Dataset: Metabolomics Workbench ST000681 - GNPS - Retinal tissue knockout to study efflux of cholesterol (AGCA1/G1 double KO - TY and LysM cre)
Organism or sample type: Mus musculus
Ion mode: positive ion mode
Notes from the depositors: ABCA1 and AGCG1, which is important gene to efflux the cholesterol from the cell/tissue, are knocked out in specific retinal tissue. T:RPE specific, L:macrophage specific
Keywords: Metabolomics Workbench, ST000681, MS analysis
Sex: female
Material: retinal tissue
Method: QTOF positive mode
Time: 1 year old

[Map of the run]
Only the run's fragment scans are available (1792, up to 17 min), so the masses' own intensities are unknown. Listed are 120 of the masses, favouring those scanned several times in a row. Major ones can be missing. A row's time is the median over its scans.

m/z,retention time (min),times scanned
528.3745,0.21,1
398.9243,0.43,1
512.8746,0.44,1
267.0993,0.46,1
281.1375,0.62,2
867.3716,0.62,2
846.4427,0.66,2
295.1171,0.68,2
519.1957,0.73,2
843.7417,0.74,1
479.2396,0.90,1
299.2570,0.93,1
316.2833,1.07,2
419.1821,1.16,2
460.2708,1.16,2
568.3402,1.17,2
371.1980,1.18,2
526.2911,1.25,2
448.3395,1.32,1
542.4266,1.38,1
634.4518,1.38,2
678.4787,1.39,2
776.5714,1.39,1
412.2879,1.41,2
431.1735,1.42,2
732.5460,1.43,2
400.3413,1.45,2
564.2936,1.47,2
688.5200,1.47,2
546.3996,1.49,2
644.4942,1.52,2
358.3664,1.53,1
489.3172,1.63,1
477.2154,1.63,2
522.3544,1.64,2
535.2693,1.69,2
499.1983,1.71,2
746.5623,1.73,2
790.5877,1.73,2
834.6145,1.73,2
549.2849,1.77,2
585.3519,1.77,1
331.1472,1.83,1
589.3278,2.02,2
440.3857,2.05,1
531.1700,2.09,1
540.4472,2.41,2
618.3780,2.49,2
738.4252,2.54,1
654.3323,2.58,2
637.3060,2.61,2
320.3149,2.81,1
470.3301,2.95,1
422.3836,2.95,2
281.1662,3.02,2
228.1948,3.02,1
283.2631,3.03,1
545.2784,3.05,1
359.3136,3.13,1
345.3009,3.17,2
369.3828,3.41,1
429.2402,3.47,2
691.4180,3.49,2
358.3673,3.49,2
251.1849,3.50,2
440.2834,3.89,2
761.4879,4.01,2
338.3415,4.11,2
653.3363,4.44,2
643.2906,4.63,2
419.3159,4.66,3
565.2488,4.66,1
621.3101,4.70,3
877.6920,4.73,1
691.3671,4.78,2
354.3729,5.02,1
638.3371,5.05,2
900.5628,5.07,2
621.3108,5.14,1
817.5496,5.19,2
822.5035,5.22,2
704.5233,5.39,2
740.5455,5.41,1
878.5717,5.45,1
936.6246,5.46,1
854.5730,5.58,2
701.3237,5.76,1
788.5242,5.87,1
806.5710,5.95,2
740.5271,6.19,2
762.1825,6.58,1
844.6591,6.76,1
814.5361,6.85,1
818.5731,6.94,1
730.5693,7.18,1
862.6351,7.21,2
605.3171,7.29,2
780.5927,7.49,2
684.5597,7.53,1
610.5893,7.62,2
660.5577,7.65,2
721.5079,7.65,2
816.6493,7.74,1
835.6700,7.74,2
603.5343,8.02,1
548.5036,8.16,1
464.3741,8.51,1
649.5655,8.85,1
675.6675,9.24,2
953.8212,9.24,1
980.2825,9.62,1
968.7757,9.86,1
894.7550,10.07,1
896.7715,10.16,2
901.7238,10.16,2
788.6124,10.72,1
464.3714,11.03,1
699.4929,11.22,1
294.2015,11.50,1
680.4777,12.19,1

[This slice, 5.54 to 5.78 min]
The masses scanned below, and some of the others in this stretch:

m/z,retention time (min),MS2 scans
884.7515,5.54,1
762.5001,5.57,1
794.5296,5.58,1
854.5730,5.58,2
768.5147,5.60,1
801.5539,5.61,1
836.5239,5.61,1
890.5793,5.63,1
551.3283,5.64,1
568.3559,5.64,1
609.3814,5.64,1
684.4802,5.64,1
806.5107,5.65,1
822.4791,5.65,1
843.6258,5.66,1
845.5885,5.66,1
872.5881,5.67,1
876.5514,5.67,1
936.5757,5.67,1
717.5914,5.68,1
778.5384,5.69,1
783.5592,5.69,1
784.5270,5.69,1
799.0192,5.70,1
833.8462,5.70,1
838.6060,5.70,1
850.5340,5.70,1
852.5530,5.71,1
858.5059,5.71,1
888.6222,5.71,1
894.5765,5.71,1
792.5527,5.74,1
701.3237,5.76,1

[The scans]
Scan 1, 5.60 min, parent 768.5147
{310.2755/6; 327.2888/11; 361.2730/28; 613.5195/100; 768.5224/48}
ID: Best ion formula, uncertain: C42H75NO9P+. This scan alone may not settle the call. Confidence 0.64.
Assigned peaks: 768.5224 = C42H75NO9P+ precursor; 613.5195 = C40H69O4+; 361.2730 = C23H37O3+; 327.2888 = C20H39O3+; 310.2755 = C19H36NO2+

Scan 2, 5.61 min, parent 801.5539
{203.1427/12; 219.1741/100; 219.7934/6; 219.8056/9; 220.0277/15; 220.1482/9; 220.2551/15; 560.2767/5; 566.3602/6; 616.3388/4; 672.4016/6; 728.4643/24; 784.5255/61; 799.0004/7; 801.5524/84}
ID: Tentatively Irganox 3114, CC(C)(C)c1cc(Cn2c(=O)n(Cc3cc(C(C)(C)C)c(O)c(C(C)(C)C)c3)c(=O)n(Cc3cc(C(C)(C)C)c(O)c(C(C)(C)C)c3)c2=O)cc(C(C)(C)C)c1O (C48H69N3O6, [M+NH4]+). Confidence 0.65. Likely class: Benzene and substituted derivatives.
Assigned peaks: 801.5524 = C48H73N4O6+ precursor; 784.5255 = C48H70N3O6+ loss of NH3; 728.4643 = C44H62N3O6+ loss of C4H11N; 672.4016 = C40H54N3O6+; 616.3388 = C36H46N3O6+; 560.2767 = C32H38N3O6+; 219.1741 = C15H23O+; 203.1427 = C14H19O+
Candidates for C48H69N3O6 [M+NH4]+, with the chance of each: Irganox 3114, CC(C)(C)c1cc(Cn2c(=O)n(Cc3cc(C(C)(C)C)c(O)c(C(C)(C)C)c3)c(=O)n(Cc3cc(C(C)(C)C)c(O)c(C(C)(C)C)c3)c2=O)cc(C(C)(C)C)c1O (0.65); none of these (0.35)

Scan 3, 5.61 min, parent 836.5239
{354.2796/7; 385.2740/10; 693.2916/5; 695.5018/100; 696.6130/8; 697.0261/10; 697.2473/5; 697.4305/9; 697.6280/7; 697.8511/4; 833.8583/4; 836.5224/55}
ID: Lipid: PE 44:12 (C49H74NO8P, [M+H]+).
Assigned peaks: 836.5224 = C49H75NO8P+ precursor; 385.2740 = C25H37O3+; 354.2796 = C24H36NO+

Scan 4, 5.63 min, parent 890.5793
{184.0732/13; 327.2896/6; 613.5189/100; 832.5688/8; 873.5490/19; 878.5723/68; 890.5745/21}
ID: Best ion formula, uncertain: C46H85NO13P+. Confidence 0.83. Likely class: Glycerophospholipids.
Assigned peaks: 890.5745 = C46H85NO13P+ precursor; 873.5490 = C46H82O13P+ loss of NH3; 832.5688 = C44H83NO11P+ loss of C2H2O2; 613.5189 = C40H69O4+; 327.2896 = C20H39O3+; 184.0732 = C5H15NO4P+

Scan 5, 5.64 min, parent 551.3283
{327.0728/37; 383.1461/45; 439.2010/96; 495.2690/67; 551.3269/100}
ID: Tentatively bis(2,4-ditert-butylphenyl) phenyl phosphate, CC(C)(C)c1ccc(OP(=O)(Oc2ccccc2)Oc2ccc(C(C)(C)C)cc2C(C)(C)C)c(C(C)(C)C)c1 (C34H47O4P, [M+H]+).

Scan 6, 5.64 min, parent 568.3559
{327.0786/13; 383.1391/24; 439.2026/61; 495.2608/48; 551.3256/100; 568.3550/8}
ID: Appears at about the same time as scan 5, and the two masses fit one molecule, C34H47O4P, as [M+H]+ there and [M+NH4]+ here. The ion is then C34H51NO4P+.
Assigned peaks: 568.3550 = C34H51NO4P+ precursor; 551.3256 = C34H48O4P+ loss of NH3; 439.2026 = C26H32O4P+; 383.1391 = C22H24O4P+; 327.0786 = C18H16O4P+
Candidates for C34H47O4P [M+NH4]+, with the chance of each: bis(2,4-ditert-butylphenyl) phenyl phosphate, CC(C)(C)c1ccc(OP(=O)(Oc2ccccc2)Oc2ccc(C(C)(C)C)cc2C(C)(C)C)c(C(C)(C)C)c1 (0.22); CC(C)(C)c1ccc(OP(=O)(Oc2ccc(C(C)(C)C)cc2)Oc2ccc(C(C)(C)C)cc2C(C)(C)C)cc1 (in silico) (0.12); none of these (0.66)

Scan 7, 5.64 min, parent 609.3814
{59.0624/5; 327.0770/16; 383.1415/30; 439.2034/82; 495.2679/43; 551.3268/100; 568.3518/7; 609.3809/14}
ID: Best ion formula, uncertain: C36H54N2O4P+. Another ion of the same compound would help confirm this. Confidence 0.86.
Assigned peaks: 609.3809 = C36H54N2O4P+ precursor; 568.3518 = C34H51NO4P+ loss of C2H3N; 551.3268 = C34H48O4P+ loss of C2H6N2; 495.2679 = C30H40O4P+; 439.2034 = C26H32O4P+; 383.1415 = C22H24O4P+

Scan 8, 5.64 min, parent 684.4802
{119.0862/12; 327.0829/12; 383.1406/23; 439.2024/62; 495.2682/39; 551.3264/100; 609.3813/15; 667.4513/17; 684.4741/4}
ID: Losses from the precursor: NH3 to 667.4513. By mass alone: 119.0862 C9H11+.

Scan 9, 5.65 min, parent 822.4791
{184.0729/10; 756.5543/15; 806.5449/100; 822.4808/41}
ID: Elutes with scan 2, and the two masses fit one molecule, C48H69N3O6, as [M+NH4]+ there and [M+K]+ here. The ion is then C48H69KN3O6+.

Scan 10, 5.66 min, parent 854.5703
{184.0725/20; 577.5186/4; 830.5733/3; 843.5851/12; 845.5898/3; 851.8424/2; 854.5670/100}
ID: Fragments are those of a phosphatidylcholine. Mass fits PC 42:10, C50H80NO8P, as [M+H]+.
Assigned peaks: 854.5670 = C50H81NO8P+ precursor; 577.5186 = C37H69O4+; 184.0725 = C5H15NO4P+

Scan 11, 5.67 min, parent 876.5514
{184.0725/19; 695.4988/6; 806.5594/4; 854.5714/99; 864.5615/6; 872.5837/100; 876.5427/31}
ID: Best ion formula, uncertain: C50H80NNaO8P+. Another ion of the same compound would help confirm this. Some main peaks are unassigned, so the spectrum may be mixed.

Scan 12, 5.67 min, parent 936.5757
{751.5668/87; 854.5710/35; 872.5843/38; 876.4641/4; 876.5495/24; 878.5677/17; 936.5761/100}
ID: A weak lead: PS 48:12, C54H82NO10P, [M+H]+. Confidence 0.65.
Assigned peaks: 936.5761 = C54H83NO10P+ precursor; 878.5677 = C52H81NO8P+ loss of C2H2O2; 876.5495 = C52H79NO8P+ loss of C2H4O2; 854.5710 = C50H81NO8P+ loss of C4H2O2

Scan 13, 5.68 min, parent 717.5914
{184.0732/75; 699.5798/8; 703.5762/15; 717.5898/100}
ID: SM 35:1;O2, C40H81N2O6P, [M+H]+; sphingomyelin by its class-specific fragments.
Assigned peaks: 717.5898 = C40H82N2O6P+ precursor; 703.5762 = C39H80N2O6P+ loss of CH2; 699.5798 = C40H80N2O5P+ loss of H2O; 184.0732 = C5H15NO4P+

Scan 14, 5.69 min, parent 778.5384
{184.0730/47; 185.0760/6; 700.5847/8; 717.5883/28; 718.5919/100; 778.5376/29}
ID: Best ion formula, uncertain: C44H77NO8P+. Some main peaks are unassigned, so the spectrum may be mixed.

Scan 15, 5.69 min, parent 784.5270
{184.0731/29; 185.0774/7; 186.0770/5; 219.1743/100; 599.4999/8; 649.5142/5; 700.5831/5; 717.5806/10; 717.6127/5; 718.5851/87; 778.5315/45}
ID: Tentatively Irganox 3114, CC(C)(C)c1cc(Cn2c(=O)n(Cc3cc(C(C)(C)C)c(O)c(C(C)(C)C)c3)c(=O)n(Cc3cc(C(C)(C)C)c(O)c(C(C)(C)C)c3)c2=O)cc(C(C)(C)C)c1O (C48H69N3O6, [M+H]+).

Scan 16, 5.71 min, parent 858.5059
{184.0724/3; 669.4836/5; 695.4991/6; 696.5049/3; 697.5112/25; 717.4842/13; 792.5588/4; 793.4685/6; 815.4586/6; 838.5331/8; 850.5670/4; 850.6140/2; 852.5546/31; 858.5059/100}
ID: Best ion formula, uncertain: C49H74NNaO8P+. Confidence 0.78.
Assigned peaks: 858.5059 = C49H74NNaO8P+ precursor; 815.4586 = C47H69NaO8P+ loss of C2H5N; 717.4842 = C47H66NaO4+

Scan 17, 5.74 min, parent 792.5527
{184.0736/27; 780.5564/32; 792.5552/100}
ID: Best ion formula, uncertain: C45H79NO8P+. Confidence 0.74. Likely class: Glycerophospholipids.
Assigned peaks: 792.5552 = C45H79NO8P+ precursor; 184.0736 = C5H15NO4P+

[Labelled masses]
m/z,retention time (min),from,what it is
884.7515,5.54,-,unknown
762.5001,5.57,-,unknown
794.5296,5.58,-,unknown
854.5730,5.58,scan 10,"PC 42:10, C50H80NO8P [M+H]+"
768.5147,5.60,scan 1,tentatively C42H75NO9P+
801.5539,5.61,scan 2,"tentatively Irganox 3114, C48H69N3O6 [M+NH4]+, usually a lab contaminant"
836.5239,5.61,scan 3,"PE 44:12, C49H74NO8P [M+H]+"
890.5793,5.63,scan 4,tentatively C46H85NO13P+
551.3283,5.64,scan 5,"tentatively bis(2,4-ditert-butylphenyl) phenyl phosphate, C34H47O4P [M+H]+, usually a lab contaminant"
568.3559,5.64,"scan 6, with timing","probably [M+NH4]+ of the molecule that gives 551.3283 (tentatively bis(2,4-ditert-butylphenyl) phenyl phosphate), usually a lab contaminant"
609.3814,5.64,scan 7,tentatively C36H54N2O4P+
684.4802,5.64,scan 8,unknown
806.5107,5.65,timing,"probably [M+Na]+ of the molecule that gives 784.5270 (tentatively Irganox 3114), usually a lab contaminant"
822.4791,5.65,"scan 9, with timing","probably [M+K]+ of the molecule that gives 784.5270 (tentatively Irganox 3114), usually a lab contaminant"
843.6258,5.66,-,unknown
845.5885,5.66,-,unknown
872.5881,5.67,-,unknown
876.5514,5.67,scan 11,tentatively C50H80NNaO8P+ (the spectrum may be mixed)
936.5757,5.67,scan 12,"tentatively PS 48:12, C54H82NO10P [M+H]+"
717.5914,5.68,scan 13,"SM 35:1;O2, C40H81N2O6P [M+H]+"
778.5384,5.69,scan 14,tentatively C44H77NO8P+ (the spectrum may be mixed)
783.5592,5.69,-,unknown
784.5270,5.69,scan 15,"tentatively Irganox 3114, C48H69N3O6 [M+H]+, usually a lab contaminant"
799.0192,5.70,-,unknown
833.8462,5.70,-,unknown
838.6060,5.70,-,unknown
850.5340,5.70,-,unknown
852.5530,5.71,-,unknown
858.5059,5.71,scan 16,tentatively C49H74NNaO8P+
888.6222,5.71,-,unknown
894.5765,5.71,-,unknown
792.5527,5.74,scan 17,tentatively C45H79NO8P+
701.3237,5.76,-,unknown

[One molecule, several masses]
- At 5.64 min, 2 masses probably come from one molecule, tentatively bis(2,4-ditert-butylphenyl) phenyl phosphate (C34H47O4P), usually a lab contaminant: 551.3283 [M+H]+ and 568.3559 [M+NH4]+.
- At 5.69 min, 3 masses probably come from one molecule, tentatively Irganox 3114 (C48H69N3O6), usually a lab contaminant: 784.5270 [M+H]+, 806.5107 [M+Na]+ and 822.4791 [M+K]+.